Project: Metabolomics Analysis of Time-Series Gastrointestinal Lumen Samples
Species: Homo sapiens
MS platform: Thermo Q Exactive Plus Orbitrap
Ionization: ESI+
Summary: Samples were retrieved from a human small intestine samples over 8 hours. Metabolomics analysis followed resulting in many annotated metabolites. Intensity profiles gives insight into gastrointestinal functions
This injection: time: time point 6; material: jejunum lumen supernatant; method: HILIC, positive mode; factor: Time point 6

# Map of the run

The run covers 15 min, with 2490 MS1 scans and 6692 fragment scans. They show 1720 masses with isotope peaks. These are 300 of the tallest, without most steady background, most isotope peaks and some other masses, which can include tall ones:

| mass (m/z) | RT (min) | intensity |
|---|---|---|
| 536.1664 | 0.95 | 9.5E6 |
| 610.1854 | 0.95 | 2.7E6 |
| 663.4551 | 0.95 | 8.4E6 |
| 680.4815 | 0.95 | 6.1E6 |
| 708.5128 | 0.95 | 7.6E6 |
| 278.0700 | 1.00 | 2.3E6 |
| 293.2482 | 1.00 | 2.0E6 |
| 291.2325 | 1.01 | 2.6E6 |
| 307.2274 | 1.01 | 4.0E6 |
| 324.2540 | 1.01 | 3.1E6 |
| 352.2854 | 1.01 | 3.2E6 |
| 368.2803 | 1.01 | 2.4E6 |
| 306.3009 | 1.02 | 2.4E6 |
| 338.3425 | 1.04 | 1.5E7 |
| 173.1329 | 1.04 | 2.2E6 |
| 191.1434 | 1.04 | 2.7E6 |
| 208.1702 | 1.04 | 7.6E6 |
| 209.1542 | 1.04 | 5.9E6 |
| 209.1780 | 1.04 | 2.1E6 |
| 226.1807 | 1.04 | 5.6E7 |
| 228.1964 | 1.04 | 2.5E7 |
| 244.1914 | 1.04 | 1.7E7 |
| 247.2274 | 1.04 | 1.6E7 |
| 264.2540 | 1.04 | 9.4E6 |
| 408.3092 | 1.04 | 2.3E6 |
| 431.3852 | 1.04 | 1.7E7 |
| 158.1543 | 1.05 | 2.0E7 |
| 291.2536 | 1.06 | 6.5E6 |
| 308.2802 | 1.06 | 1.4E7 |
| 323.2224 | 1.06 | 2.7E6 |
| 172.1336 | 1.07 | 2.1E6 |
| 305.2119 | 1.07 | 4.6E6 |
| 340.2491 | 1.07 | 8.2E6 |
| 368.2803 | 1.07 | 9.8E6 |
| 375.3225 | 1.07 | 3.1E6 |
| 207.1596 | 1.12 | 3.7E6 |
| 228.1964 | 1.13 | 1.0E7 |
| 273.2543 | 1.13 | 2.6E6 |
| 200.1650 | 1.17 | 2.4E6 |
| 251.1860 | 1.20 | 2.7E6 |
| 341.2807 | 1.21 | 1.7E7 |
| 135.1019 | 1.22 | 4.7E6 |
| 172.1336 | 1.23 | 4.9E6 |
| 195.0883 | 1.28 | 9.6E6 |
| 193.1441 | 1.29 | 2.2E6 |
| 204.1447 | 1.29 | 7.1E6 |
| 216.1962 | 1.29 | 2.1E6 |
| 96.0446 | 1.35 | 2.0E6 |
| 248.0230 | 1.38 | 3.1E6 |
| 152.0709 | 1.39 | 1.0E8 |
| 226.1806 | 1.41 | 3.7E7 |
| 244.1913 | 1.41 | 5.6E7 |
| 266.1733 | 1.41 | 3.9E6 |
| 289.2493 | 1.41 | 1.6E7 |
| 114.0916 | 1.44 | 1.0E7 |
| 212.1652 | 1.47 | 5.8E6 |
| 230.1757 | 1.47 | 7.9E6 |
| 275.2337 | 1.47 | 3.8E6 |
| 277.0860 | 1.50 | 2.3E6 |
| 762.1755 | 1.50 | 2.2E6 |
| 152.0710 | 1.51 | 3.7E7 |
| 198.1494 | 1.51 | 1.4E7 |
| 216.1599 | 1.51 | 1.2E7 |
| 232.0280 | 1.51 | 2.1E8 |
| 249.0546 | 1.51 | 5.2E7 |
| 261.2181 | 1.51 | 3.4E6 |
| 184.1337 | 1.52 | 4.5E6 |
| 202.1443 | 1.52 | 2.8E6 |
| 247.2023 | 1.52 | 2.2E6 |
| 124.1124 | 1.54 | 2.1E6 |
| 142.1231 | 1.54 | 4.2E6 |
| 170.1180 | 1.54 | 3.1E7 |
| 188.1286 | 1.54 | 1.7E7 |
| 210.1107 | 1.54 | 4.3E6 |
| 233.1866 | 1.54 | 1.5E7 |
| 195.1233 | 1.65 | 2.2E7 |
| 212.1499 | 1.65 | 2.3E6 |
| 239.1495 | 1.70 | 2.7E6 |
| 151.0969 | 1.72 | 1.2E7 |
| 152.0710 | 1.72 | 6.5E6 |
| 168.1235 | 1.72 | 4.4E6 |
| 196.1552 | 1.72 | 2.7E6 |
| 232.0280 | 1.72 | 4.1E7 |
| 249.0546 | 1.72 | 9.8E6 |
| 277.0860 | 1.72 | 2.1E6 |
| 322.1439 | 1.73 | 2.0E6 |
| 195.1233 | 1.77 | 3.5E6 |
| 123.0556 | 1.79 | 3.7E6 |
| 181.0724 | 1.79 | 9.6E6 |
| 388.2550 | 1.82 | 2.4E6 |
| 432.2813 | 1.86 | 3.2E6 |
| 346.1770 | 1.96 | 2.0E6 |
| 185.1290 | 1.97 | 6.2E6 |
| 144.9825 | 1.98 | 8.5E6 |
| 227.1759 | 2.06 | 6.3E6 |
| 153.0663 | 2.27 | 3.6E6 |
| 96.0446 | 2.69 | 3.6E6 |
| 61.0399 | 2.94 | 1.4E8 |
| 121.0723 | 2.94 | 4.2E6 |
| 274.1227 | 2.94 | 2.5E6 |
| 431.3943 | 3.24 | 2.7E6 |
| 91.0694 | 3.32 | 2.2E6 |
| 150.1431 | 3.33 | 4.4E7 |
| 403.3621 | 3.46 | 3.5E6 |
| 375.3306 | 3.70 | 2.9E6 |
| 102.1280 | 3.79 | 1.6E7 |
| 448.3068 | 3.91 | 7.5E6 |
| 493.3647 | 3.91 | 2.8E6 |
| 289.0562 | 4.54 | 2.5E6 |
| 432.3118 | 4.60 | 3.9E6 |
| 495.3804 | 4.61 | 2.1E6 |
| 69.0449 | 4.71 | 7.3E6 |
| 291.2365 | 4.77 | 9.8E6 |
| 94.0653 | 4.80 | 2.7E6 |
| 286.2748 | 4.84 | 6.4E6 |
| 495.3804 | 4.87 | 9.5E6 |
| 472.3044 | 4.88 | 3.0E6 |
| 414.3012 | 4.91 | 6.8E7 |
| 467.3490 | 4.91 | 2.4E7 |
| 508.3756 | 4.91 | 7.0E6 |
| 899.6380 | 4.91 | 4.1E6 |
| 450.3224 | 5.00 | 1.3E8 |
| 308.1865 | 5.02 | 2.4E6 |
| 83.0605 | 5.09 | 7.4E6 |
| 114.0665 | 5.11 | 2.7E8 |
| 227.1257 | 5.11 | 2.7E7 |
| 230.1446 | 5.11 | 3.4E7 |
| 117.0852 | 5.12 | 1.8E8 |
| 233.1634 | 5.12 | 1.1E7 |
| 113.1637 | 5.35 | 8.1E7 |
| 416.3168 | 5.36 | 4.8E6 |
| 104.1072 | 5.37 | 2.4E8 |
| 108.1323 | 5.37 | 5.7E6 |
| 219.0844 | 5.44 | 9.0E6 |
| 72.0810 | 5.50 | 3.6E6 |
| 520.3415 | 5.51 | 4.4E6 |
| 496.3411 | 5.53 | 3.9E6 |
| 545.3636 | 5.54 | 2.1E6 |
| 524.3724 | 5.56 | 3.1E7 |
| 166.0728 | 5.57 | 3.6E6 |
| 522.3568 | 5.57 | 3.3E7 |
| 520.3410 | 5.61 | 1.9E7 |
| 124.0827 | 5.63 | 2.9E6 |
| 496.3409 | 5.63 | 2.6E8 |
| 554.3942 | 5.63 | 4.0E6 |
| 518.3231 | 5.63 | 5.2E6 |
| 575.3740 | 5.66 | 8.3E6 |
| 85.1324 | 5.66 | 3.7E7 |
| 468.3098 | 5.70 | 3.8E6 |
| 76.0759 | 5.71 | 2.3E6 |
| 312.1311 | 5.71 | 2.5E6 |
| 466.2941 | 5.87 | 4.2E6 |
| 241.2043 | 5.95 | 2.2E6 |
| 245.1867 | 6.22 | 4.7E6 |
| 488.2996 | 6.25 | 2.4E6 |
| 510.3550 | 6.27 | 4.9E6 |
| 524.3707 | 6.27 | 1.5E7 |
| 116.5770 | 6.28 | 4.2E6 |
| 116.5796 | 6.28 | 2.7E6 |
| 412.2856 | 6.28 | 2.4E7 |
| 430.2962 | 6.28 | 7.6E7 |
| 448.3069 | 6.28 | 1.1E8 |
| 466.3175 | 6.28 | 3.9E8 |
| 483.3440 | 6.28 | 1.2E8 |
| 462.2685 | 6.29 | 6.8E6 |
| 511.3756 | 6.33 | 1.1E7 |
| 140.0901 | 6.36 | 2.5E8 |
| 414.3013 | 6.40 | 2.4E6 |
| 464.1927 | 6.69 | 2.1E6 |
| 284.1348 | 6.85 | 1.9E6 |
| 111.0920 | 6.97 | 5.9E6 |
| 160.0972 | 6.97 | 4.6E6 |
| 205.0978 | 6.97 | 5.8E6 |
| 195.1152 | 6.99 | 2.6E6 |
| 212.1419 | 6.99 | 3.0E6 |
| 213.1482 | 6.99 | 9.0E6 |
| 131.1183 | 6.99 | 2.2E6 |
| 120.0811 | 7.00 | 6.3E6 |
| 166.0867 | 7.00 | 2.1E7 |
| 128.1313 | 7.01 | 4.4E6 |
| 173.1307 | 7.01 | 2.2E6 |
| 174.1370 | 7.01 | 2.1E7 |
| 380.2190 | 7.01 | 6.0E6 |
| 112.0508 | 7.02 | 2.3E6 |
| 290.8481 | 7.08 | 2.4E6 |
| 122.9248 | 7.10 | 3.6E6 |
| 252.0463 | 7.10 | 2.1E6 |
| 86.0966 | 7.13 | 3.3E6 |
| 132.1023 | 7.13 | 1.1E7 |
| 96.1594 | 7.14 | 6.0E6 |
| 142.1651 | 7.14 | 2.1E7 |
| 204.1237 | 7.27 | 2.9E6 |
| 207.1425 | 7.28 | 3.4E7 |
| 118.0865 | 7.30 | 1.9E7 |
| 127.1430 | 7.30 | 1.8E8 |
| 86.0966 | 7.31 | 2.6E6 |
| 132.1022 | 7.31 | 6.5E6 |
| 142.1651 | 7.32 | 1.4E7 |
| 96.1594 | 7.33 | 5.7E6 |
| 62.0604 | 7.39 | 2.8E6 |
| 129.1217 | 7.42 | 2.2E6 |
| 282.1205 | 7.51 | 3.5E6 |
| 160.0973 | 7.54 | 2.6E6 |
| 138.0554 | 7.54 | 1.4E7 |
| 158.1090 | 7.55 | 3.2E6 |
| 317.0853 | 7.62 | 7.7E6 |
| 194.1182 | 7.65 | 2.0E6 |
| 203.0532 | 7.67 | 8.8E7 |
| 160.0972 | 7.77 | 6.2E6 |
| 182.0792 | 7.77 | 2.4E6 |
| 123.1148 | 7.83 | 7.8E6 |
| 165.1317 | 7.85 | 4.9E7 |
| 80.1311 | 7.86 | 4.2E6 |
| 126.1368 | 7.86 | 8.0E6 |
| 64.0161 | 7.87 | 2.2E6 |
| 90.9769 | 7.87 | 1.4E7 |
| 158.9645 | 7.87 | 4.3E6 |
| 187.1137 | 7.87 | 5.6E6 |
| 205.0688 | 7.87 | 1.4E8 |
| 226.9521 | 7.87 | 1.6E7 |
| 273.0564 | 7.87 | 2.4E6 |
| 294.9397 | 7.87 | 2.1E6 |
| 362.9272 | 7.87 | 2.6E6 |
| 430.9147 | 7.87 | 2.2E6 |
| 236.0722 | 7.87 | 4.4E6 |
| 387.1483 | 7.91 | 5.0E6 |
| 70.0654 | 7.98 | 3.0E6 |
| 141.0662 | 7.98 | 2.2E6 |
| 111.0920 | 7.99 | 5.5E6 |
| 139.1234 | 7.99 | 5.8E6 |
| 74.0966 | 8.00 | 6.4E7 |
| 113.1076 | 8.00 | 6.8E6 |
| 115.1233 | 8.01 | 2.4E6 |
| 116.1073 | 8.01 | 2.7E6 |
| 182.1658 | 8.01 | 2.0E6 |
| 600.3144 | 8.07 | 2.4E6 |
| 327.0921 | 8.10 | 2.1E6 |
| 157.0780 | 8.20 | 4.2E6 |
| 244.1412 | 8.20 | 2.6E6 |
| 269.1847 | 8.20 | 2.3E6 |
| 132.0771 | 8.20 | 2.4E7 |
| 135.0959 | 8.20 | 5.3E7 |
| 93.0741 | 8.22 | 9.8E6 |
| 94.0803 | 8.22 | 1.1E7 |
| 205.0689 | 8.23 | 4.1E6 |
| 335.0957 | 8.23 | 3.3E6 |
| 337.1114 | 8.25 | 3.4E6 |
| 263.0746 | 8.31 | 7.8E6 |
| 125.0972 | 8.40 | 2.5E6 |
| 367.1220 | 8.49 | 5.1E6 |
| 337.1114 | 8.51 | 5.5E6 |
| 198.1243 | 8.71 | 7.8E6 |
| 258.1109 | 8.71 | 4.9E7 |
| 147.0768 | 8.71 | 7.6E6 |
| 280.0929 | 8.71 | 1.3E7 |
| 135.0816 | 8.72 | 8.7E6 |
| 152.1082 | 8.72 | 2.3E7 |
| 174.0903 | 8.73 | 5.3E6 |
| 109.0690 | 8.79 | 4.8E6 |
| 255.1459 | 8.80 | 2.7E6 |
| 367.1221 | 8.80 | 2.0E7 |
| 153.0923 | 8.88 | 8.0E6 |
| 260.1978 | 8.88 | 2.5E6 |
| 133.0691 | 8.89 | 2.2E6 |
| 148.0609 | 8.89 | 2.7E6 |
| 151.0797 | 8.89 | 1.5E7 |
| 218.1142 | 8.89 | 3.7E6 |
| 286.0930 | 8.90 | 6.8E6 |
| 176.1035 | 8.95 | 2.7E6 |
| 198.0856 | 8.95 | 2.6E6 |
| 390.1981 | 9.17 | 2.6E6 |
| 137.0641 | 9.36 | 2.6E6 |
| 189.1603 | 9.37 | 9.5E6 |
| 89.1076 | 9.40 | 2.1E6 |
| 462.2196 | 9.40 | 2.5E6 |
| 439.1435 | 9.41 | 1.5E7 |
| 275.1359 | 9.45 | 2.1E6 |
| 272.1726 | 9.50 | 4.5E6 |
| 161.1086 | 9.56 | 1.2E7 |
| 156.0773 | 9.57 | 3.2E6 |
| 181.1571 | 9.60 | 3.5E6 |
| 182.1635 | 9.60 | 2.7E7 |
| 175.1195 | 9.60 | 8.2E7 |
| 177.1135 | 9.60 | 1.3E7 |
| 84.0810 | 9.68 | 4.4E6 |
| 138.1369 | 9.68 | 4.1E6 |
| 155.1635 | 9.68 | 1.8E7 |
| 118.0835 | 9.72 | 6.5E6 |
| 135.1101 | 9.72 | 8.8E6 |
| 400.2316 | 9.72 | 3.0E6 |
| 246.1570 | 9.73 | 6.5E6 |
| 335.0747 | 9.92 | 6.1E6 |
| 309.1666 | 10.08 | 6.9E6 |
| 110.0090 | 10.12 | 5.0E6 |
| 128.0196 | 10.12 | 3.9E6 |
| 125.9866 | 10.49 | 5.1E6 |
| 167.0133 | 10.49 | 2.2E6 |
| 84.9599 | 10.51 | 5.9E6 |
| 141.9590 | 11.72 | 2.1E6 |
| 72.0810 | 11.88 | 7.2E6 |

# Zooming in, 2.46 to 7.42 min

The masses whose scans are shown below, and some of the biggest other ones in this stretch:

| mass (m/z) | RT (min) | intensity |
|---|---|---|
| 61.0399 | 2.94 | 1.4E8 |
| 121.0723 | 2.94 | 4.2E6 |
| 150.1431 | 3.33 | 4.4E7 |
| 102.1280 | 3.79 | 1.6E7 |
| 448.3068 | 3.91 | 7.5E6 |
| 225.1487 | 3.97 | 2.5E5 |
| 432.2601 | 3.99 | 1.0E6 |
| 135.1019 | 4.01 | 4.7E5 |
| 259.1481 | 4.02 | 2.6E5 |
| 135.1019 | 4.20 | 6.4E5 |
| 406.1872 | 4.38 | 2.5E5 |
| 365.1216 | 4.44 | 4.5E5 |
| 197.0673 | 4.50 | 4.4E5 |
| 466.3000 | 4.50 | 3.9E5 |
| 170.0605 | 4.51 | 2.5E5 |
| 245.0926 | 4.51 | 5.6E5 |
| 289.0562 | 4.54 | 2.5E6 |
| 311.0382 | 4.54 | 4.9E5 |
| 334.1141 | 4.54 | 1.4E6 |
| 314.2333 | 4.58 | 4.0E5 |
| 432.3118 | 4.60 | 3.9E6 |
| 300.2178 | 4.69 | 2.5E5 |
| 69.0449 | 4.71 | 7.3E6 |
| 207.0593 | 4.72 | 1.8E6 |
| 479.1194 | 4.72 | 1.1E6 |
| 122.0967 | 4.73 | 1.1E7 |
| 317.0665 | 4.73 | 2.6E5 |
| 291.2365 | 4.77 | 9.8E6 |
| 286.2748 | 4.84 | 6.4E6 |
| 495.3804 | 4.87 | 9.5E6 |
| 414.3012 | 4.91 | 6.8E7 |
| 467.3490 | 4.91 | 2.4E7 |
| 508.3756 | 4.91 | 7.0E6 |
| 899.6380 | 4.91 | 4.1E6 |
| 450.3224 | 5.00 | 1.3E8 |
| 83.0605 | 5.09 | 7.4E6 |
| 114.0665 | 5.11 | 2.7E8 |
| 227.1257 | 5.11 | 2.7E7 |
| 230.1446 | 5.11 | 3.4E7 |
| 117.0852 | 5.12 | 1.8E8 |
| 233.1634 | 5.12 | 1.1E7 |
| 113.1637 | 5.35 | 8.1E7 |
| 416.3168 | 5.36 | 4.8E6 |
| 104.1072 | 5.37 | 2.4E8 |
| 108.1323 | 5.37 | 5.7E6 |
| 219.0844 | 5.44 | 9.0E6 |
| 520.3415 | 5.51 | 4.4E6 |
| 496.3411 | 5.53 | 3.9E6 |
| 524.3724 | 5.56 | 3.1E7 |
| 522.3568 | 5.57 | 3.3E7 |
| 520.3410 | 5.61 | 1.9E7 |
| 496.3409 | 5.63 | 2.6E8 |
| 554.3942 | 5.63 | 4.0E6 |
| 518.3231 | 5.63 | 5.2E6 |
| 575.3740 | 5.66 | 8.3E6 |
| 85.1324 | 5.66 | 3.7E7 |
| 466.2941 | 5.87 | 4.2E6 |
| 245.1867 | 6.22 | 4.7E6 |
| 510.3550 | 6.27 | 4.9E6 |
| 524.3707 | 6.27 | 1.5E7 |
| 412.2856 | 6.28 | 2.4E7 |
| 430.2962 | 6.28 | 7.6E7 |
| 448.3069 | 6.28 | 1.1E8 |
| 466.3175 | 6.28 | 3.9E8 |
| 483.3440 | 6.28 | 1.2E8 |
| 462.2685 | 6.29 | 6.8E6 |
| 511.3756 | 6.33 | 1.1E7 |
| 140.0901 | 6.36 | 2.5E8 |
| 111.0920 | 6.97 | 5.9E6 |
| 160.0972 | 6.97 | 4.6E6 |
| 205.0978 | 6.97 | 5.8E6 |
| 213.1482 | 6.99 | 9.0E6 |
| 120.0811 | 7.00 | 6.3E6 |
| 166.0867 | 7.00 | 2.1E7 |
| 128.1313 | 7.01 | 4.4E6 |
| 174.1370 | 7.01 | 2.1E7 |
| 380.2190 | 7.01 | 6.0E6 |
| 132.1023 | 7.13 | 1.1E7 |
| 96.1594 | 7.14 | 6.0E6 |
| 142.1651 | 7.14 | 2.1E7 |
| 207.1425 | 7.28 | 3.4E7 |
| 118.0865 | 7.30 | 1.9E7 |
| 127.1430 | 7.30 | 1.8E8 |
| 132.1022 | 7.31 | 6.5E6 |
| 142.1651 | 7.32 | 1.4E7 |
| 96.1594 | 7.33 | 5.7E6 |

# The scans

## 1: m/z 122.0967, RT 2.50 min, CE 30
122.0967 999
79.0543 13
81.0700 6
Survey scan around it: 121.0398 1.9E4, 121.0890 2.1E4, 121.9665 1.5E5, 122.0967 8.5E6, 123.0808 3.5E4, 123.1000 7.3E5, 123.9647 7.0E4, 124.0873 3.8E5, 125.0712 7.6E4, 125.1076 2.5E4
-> Ion formula C8H12N+; adduct and structure open. This scan alone may not settle the call. Confidence 0.98.
Assigned peaks: 79.0543 C6H7+ loss of C2H5N; 81.0700 C6H9+ loss of C2H3N; 122.0967 C8H12N+ (precursor)

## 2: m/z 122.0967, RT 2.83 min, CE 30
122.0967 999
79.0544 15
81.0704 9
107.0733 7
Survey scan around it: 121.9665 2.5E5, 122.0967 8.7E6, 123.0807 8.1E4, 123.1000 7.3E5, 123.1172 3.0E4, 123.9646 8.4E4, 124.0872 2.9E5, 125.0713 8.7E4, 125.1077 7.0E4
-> Ion formula C8H12N+; adduct and structure open. Confidence 1.00.
Assigned peaks: 79.0544 C6H7+ loss of C2H5N; 81.0704 C6H9+ loss of C2H3N; 107.0733 C7H9N+•; 122.0967 C8H12N+ (precursor)

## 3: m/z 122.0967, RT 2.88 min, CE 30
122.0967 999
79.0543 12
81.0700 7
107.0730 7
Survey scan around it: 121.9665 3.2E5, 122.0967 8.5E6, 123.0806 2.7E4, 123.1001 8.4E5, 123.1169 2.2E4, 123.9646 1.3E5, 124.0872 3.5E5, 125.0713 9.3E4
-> Ion formula C8H12N+; adduct and structure open. Confidence 1.00.
Assigned peaks: 79.0543 C6H7+ loss of C2H5N; 81.0700 C6H9+ loss of C2H3N; 107.0730 C7H9N+•; 122.0967 C8H12N+ (precursor)

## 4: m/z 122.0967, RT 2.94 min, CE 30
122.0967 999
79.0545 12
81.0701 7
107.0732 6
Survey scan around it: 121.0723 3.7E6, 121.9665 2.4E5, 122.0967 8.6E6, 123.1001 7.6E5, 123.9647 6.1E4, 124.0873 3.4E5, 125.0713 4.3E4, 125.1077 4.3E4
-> Ion formula C8H12N+; adduct and structure open. Confidence 1.00.
Assigned peaks: 79.0545 C6H7+ loss of C2H5N; 81.0701 C6H9+ loss of C2H3N; 107.0732 C7H9N+•; 122.0967 C8H12N+ (precursor)

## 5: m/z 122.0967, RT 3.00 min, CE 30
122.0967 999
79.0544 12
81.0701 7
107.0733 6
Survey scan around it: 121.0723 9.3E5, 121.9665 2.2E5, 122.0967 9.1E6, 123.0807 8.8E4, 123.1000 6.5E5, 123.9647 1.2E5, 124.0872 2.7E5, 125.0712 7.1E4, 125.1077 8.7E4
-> Ion formula C8H12N+; adduct and structure open. Confidence 1.00.
Assigned peaks: 79.0544 C6H7+ loss of C2H5N; 81.0701 C6H9+ loss of C2H3N; 107.0733 C7H9N+•; 122.0967 C8H12N+ (precursor)

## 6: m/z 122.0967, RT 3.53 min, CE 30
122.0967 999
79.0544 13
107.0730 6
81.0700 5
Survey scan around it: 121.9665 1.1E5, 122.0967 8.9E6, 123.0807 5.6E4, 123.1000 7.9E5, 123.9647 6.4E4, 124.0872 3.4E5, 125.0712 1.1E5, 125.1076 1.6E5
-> Ion formula C8H12N+; adduct and structure open. Confidence 1.00.
Assigned peaks: 79.0544 C6H7+ loss of C2H5N; 81.0700 C6H9+ loss of C2H3N; 107.0730 C7H9N+•; 122.0967 C8H12N+ (precursor)

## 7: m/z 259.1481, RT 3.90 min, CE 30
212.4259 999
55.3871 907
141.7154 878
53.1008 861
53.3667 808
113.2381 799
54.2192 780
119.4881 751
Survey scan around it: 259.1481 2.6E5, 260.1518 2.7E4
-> Best ion formula, uncertain: C12H23N2O2S+. This ion alone may not settle the call. Much of the strong signal is not assigned to this ion.

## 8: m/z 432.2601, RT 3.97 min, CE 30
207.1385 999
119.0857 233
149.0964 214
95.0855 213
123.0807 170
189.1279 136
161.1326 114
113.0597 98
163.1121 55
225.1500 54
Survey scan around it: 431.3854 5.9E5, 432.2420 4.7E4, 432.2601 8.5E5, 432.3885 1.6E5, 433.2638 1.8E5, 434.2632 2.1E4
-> Ion C21H38NO8+, likely [M+NH4]+ of C21H34O8; structure open. Confidence 0.94.
Assigned peaks: 95.0855 C7H11+; 113.0597 C6H9O2+; 119.0857 C9H11+; 123.0807 C8H11O+; 149.0964 C10H13O+; 161.1326 C12H17+; 163.1121 C11H15O+; 189.1279 C13H17O+; 207.1385 C13H19O2+; 225.1500 C13H21O3+

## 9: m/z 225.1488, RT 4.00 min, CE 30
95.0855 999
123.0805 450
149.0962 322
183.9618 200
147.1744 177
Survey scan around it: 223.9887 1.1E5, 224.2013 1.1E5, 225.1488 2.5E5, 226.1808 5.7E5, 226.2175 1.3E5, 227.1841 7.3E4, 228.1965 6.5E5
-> Best ion formula, uncertain: C13H21O3+. Confidence 0.88.
Assigned peaks: 95.0855 C7H11+; 123.0805 C8H11O+; 149.0962 C10H13O+ loss of C3H8O2

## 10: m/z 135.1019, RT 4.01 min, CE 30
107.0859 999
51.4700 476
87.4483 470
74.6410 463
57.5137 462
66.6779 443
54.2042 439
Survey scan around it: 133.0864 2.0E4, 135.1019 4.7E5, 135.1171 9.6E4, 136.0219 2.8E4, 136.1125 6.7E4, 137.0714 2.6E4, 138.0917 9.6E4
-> Ion formula C6H15O3+; adduct and structure open. This scan alone may not settle the call. Much of the strong signal is not assigned to this ion.

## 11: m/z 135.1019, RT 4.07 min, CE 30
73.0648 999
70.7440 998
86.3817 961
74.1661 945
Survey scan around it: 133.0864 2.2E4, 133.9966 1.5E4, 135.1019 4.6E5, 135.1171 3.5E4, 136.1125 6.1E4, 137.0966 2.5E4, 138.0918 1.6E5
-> Ion formula C6H15O3+; adduct and structure open. This scan alone may not settle the call. Much of the strong signal is not assigned to this ion.

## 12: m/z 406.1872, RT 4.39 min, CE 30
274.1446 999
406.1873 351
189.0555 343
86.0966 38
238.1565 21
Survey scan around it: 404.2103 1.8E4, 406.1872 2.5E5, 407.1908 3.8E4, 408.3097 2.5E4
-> Ion formula C21H28NO7+; adduct and structure open. Confidence 1.00.
Assigned peaks: 189.0555 C11H9O3+; 274.1446 C16H20NO3+; 406.1873 C21H28NO7+ (precursor)

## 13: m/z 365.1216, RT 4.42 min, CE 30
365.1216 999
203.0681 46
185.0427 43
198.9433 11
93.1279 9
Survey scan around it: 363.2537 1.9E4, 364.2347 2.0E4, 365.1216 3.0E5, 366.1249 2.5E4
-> Ion formula C16H22NaO8+; adduct and structure open. Confidence 0.97.
Chance of each structure for C16H22O8 [M+Na]+: COC(=O)CCc1ccc(OC2OC(CO)C(O)C(O)C2O)cc1, p=9%; CCC(=O)c1ccc(OC2OC(CO)C(O)C(O)C2O)cc1OC, p=4%; not listed, p=87%
Assigned peaks: 185.0427 C6H10NaO5+; 203.0681 C10H12NaO3+; 365.1216 C16H22NaO8+ (precursor)

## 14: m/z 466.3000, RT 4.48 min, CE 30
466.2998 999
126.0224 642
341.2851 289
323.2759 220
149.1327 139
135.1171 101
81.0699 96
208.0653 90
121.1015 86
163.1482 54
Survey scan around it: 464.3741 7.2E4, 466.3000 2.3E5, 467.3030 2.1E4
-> C26H45NO5S, seen as [M+H-H2O]+. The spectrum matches Taurolithocholic acid, CC(CCC(O)=NCCS(=O)(=O)O)C1CCC2C3CCC4CC(O)CCC4(C)C3CCC12C (MSI level 2). No standard was run, so an isomer is possible.
Assigned peaks: 81.0699 C6H9+; 121.1015 C9H13+; 126.0224 C2H8NO3S+; 135.1171 C10H15+; 149.1327 C11H17+; 163.1482 C12H19+; 208.0653 C7H14NO4S+ (*C(C)CCC(O)=NCCS(=O)(=O)O); 341.2851 C24H37O+; 466.2998 C26H44NO4S+ (precursor)

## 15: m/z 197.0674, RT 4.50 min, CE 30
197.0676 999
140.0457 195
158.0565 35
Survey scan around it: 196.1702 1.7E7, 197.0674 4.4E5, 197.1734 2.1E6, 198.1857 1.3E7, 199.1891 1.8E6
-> Ion formula C7H9N4O3+; adduct and structure open. Confidence 1.00.
Chance of each structure for C7H8N4O3 [M+H]+: 1,7-dimethyluric acid, Cn1c(=O)[nH]c2[nH]c(=O)n(C)c2c1=O, p=10%; 1,9-dimethyluric acid, Cn1c(=O)[nH]c2c([nH]c(=O)n2C)c1=O, p=4%; not listed, p=86%
Assigned peaks: 140.0457 C5H6N3O2+ loss of C2H3NO; 158.0565 C5H8N3O3+ loss of C2HN; 197.0676 C7H9N4O3+ (precursor)

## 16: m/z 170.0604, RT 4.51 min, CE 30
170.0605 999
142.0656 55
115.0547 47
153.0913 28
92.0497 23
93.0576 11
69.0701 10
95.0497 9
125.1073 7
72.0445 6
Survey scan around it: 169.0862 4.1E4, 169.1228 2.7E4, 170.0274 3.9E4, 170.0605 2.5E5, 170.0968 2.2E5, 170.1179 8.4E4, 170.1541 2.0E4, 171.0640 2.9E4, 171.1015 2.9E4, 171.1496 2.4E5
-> Ion formula C11H8NO+; adduct and structure open. Confidence 1.00.
Chance of each structure for C11H9NO2 [M+H-H2O]+: Indoleacrylic acid, O=C(O)C=Cc1c[nH]c2ccccc12, p=26%; 3-amino-2-naphthoic acid, Nc1cc2ccccc2cc1C(=O)O, p=5%; not listed, p=69%
Assigned peaks: 115.0547 C9H7+ loss of C2HNO; 142.0656 C10H8N+ loss of CO; 170.0605 C11H8NO+ (precursor)

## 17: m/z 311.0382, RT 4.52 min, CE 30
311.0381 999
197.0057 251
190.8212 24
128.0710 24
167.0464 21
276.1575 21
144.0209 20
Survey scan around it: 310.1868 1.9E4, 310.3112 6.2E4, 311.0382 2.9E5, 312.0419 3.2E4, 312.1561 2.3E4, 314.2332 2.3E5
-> Ion formula C11H12NaO9+; adduct and structure open. This ion alone may not settle the call. Confidence 0.94.
Assigned peaks: 197.0057 C6H6NaO6+; 311.0381 C11H12NaO9+ (precursor)

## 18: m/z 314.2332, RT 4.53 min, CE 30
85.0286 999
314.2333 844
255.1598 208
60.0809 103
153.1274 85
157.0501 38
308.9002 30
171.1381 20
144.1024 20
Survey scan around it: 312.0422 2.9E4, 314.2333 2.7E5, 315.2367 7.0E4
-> acylcarnitine; CAR 10:1; C17H31NO4; [M+H]+.
Assigned peaks: 60.0809 C3H10N+; 85.0286 C4H5O2+; 153.1274 C10H17O+; 255.1598 C14H23O4+ loss of C3H9N; 314.2333 C17H32NO4+ (precursor)

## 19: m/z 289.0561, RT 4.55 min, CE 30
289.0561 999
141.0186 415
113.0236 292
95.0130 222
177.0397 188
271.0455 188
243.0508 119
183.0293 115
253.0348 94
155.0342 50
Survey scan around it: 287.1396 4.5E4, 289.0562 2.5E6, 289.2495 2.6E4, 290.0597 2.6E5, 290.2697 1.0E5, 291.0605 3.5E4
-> Ion formula C11H13O9+; adduct and structure open. Confidence 0.96.
Assigned peaks: 95.0130 C5H3O2+; 113.0236 C5H5O3+; 141.0186 C6H5O4+; 155.0342 C7H7O4+; 177.0397 C6H9O6+; 183.0293 C8H7O5+; 243.0508 C10H11O7+ loss of CH2O2; 253.0348 C11H9O7+ loss of 2 H2O; 271.0455 C11H11O8+ loss of H2O; 289.0561 C11H13O9+ (precursor)

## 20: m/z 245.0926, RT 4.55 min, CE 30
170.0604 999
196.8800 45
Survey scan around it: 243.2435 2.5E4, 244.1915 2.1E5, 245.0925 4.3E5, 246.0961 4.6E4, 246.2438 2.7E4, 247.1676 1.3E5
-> Best ion formula, uncertain: C13H13N2O3+. Confidence 0.68.
Chance of each structure for C13H12N2O3 [M+H]+: Indolyl-3-acryloylglycine, O=C(O)CNC(=O)C=Cc1c[nH]c2ccccc12, p=35%; not listed, p=65%
Assigned peaks: 170.0604 C11H8NO+ loss of C2H5NO2

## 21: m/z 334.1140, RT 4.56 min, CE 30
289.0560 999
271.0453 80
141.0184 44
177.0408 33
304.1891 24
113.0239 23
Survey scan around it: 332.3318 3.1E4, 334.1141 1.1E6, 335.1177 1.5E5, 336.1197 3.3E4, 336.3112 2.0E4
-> Level 4: C13H20NO9+.
Assigned peaks: 141.0184 C6H5O4+; 271.0453 C11H11O8+; 289.0560 C11H13O9+ loss of C2H7N

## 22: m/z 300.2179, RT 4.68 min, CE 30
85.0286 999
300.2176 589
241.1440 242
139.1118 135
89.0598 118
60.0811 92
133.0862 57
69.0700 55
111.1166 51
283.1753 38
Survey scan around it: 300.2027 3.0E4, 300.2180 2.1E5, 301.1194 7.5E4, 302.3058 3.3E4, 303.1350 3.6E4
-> [M+H]+ of CAR 9:1, C16H29NO4 (rule-based lipid annotation). The chain is known only by its carbons and double bonds.
Assigned peaks: 60.0811 C3H10N+; 69.0700 C5H9+; 85.0286 C4H5O2+; 111.1166 C8H15+; 139.1118 C9H15O+; 241.1440 C13H21O4+ loss of C3H9N; 300.2176 C16H30NO4+ (precursor)

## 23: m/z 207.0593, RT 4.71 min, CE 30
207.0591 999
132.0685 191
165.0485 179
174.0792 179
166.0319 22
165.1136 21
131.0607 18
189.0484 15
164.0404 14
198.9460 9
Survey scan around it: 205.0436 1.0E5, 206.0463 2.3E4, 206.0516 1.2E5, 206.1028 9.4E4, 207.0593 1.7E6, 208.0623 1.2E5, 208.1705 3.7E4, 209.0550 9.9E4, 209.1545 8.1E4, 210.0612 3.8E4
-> Ion C10H11N2OS+, likely [M+H]+ of C10H10N2OS; structure open. Confidence 0.99. Class: Indoles and derivatives.
Assigned peaks: 131.0607 C8H7N2+ loss of C2H4OS; 132.0685 C8H8N2+•; 165.0485 C8H9N2S+ loss of C2H2O; 166.0319 C8H8NOS+ loss of C2H3N; 174.0792 C10H10N2O+•; 189.0484 C10H9N2S+ loss of H2O; 207.0591 C10H11N2OS+ (precursor)

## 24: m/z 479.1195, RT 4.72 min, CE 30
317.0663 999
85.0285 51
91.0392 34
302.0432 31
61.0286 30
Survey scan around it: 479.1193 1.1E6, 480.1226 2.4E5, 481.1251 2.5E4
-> Putatively Isorhamnetin-3-O-glucoside (C22H22O12, [M+H]+): COc1cc(-c2oc3cc(O)cc(O)c3c(=O)c2OC2OC(CO)C(O)C(O)C2O)ccc1O The isomer Rhamnetin 3-galactoside (COc1cc(O)c2c(=O)c(OC3OC(CO)C(O)C(O)C3O)c(-c3ccc(O)c(O)c3)oc2c1) fits about as well. (Flavonoids).
Assigned peaks: 85.0285 C4H5O2+; 317.0663 C16H13O7+

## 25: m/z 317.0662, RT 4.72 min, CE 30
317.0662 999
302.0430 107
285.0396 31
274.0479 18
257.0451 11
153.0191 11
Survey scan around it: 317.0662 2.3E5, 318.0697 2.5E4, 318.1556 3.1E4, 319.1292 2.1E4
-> Elutes with scan 24, whose fragments include this mass, so it may be a piece broken off in the ion source. Going by this scan only: Ion formula C16H13O7+; adduct and structure open. Possibly formed in the source. Confidence 1.00.
Assigned peaks: 153.0191 C7H5O4+; 257.0451 C14H9O5+ loss of C2H4O2; 274.0479 C14H10O6+•; 285.0396 C15H9O6+ loss of CH4O; 302.0430 C15H10O7+•; 317.0662 C16H13O7+ (precursor)

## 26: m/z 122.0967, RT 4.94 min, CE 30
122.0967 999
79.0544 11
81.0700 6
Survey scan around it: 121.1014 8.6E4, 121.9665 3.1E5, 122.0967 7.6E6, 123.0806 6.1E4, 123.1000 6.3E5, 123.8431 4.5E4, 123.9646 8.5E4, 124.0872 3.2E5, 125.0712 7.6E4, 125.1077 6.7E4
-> Ion formula C8H12N+; adduct and structure open. This scan alone may not settle the call. Confidence 0.98.
Assigned peaks: 79.0544 C6H7+ loss of C2H5N; 81.0700 C6H9+ loss of C2H3N; 122.0967 C8H12N+ (precursor)

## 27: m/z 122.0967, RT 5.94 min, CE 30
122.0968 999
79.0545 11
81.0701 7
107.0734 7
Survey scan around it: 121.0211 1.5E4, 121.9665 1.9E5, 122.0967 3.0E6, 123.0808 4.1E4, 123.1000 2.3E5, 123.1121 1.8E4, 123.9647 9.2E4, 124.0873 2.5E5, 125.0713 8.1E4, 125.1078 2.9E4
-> Ion formula C8H12N+; adduct and structure open. Confidence 1.00.
Assigned peaks: 79.0545 C6H7+ loss of C2H5N; 81.0701 C6H9+ loss of C2H3N; 107.0734 C7H9N+•; 122.0968 C8H12N+ (precursor)

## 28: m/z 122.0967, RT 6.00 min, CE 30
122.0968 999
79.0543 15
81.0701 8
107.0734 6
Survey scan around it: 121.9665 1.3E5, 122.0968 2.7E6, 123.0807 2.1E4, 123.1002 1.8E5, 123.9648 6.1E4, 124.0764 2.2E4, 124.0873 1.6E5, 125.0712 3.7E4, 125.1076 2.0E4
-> Ion formula C8H12N+; adduct and structure open. Confidence 1.00.
Assigned peaks: 79.0543 C6H7+ loss of C2H5N; 81.0701 C6H9+ loss of C2H3N; 107.0734 C7H9N+•; 122.0968 C8H12N+ (precursor)

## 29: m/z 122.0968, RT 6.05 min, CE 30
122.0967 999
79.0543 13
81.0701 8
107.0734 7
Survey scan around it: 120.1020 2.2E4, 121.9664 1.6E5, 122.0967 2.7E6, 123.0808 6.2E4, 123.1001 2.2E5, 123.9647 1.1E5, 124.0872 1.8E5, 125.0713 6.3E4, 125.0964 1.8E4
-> Ion formula C8H12N+; adduct and structure open. Confidence 1.00.
Assigned peaks: 79.0543 C6H7+ loss of C2H5N; 81.0701 C6H9+ loss of C2H3N; 107.0734 C7H9N+•; 122.0967 C8H12N+ (precursor)

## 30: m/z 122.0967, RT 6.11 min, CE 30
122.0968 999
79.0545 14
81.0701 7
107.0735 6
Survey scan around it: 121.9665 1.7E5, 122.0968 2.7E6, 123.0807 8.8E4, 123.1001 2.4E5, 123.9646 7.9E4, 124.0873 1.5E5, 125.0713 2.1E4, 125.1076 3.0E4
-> Ion formula C8H12N+; adduct and structure open. Confidence 1.00.
Assigned peaks: 79.0545 C6H7+ loss of C2H5N; 81.0701 C6H9+ loss of C2H3N; 107.0735 C7H9N+•; 122.0968 C8H12N+ (precursor)

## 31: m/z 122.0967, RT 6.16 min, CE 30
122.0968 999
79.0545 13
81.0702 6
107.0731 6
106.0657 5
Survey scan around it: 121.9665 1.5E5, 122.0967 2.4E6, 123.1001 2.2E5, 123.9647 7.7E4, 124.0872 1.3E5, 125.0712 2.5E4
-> Ion formula C8H12N+; adduct and structure open. Confidence 1.00.
Assigned peaks: 79.0545 C6H7+ loss of C2H5N; 81.0702 C6H9+ loss of C2H3N; 106.0657 C7H8N+ loss of CH4; 107.0731 C7H9N+•; 122.0968 C8H12N+ (precursor)

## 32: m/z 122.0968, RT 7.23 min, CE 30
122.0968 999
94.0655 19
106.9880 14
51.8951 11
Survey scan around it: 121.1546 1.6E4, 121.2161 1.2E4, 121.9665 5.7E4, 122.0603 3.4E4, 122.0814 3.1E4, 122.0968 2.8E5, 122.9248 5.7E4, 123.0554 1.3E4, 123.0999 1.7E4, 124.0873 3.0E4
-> Ion C8H12N+, likely [M+H]+ of C8H11N; structure open.

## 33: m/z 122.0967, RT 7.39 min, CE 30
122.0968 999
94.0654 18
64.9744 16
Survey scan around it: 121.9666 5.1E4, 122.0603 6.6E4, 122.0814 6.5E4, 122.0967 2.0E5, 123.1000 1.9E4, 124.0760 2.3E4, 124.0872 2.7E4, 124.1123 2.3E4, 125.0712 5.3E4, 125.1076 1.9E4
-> Ion C8H12N+, likely [M+H]+ of C8H11N; structure open. This scan alone may not settle the call. Confidence 0.76.
Chance of each structure for C8H11N [M+H]+: N-ethylaniline, CCNc1ccccc1, p=31%; 2-Ethylaniline, CCc1ccccc1N, p=4%; 4-ethylaniline, CCc1ccc(N)cc1, p=4%; not listed, p=61%
Assigned peaks: 94.0654 C6H8N+ loss of C2H4; 122.0968 C8H12N+ (precursor)

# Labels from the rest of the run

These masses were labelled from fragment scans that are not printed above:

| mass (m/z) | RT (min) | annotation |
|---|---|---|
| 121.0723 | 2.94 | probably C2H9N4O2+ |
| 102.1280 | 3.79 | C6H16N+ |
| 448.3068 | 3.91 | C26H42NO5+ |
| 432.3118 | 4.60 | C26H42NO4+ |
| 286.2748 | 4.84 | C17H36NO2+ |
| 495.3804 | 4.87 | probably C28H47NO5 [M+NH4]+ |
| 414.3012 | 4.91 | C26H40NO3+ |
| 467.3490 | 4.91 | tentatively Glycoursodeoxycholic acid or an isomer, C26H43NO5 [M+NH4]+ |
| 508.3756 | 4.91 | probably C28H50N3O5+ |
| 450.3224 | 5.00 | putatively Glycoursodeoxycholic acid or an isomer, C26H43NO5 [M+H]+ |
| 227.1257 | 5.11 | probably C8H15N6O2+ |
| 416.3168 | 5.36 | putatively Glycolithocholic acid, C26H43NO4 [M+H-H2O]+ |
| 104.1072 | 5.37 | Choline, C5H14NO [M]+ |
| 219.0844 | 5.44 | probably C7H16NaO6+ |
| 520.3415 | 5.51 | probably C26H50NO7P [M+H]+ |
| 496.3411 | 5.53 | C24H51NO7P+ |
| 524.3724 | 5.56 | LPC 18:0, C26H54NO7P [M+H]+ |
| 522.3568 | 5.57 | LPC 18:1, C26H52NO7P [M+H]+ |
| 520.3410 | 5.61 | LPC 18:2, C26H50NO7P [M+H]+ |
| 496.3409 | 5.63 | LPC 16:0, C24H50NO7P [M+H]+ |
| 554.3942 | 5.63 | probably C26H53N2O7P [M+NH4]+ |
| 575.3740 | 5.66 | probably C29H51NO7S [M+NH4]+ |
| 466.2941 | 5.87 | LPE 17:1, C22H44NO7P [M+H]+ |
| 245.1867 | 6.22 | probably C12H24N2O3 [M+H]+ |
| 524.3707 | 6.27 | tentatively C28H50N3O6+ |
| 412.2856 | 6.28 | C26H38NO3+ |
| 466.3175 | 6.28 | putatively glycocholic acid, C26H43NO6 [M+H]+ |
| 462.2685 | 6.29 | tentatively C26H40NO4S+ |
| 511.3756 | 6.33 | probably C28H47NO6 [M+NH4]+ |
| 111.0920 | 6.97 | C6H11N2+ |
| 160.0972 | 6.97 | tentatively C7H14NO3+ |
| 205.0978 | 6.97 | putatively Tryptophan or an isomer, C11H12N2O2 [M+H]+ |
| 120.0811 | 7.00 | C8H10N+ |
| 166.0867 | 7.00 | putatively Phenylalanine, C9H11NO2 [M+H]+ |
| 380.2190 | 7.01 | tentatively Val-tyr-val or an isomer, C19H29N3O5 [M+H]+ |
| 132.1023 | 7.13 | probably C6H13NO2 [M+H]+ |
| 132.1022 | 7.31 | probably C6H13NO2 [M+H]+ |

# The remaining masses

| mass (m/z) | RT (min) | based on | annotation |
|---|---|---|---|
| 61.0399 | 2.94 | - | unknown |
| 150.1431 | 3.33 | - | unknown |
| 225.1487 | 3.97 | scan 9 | tentatively C13H21O3+ |
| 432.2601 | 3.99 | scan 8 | probably C21H34O8 [M+NH4]+ |
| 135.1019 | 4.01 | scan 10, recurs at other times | probably C6H15O3+ (the spectrum may be mixed) (perhaps background, or a peak's tail) |
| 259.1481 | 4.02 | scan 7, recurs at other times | tentatively C12H23N2O2S+ (the spectrum may be mixed) (perhaps background, or a peak's tail) |
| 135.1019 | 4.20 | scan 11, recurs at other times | probably C6H15O3+ (the spectrum may be mixed) (perhaps background, or a peak's tail) |
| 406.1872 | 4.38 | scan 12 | C21H28NO7+ |
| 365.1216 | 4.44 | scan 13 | C16H22NaO8+ |
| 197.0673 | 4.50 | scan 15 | C7H9N4O3+ |
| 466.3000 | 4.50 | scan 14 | putatively Taurolithocholic acid, C26H45NO5S [M+H-H2O]+ |
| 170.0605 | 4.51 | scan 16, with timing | C11H8NO+, probably an in-source fragment of the molecule that gives 245.0926 (tentatively C13H13N2O3+) |
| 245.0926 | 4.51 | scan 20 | tentatively C13H13N2O3+ |
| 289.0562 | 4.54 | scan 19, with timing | C11H13O9+, probably an in-source fragment of the molecule that gives 334.1141 (C13H20NO9+) |
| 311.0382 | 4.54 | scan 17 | probably C11H12NaO9+ |
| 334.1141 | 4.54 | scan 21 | C13H20NO9+ |
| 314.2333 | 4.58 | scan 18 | CAR 10:1, C17H31NO4 [M+H]+ |
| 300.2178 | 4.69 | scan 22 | CAR 9:1, C16H29NO4 [M+H]+ |
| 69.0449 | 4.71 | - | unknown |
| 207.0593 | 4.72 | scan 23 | probably C10H10N2OS [M+H]+ |
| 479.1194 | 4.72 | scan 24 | putatively Isorhamnetin-3-O-glucoside or an isomer, C22H22O12 [M+H]+ |
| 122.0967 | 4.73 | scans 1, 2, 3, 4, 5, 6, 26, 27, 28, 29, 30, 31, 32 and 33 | probably C8H11N [M+H]+ |
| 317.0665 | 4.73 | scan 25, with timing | C16H13O7+, probably an in-source fragment of the molecule that gives 479.1194 (putatively Isorhamnetin-3-O-glucoside or an isomer) |
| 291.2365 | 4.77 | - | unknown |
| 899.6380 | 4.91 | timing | probably [2M+H]+ of the molecule that gives 467.3490 (tentatively Glycoursodeoxycholic acid or an isomer) |
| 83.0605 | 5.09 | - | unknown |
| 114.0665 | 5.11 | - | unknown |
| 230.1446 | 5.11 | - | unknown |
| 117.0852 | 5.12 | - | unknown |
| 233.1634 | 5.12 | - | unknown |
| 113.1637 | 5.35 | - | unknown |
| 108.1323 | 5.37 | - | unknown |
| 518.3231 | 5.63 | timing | probably [M+Na]+ of the molecule that gives 496.3409 (LPC 16:0) |
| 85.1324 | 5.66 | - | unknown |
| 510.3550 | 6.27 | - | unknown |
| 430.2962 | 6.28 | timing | probably [M+H-2H2O]+ of the molecule that gives 466.3175 (putatively glycocholic acid) |
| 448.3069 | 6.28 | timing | probably [M+H-H2O]+ of the molecule that gives 466.3175 (putatively glycocholic acid) |
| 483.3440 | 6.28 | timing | probably [M+NH4]+ of the molecule that gives 466.3175 (putatively glycocholic acid) |
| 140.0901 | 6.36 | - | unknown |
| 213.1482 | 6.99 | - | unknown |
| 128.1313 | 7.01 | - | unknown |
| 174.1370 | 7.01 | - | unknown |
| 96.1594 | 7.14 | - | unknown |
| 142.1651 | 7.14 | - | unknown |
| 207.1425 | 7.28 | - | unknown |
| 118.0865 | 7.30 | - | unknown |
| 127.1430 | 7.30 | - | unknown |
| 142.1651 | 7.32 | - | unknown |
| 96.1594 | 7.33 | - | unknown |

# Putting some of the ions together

- At 4.72 min, 2 masses probably come from one molecule, putatively Isorhamnetin-3-O-glucoside or an isomer (C22H22O12): 479.1194 [M+H]+ and 317.0665 fragment.
- At 4.91 min, 2 masses probably come from one molecule, tentatively Glycoursodeoxycholic acid or an isomer (C26H43NO5): 467.3490 [M+NH4]+ and 899.6380 [2M+H]+.
- At 5.63 min, 2 masses probably come from one molecule, LPC 16:0 (C24H50NO7P): 496.3409 [M+H]+ and 518.3231 [M+Na]+.
- At 6.28 min, 4 masses probably come from one molecule, putatively glycocholic acid (C26H43NO6): 466.3175 [M+H]+, 483.3440 [M+NH4]+, 448.3069 [M+H-H2O]+ and 430.2962 [M+H-2H2O]+.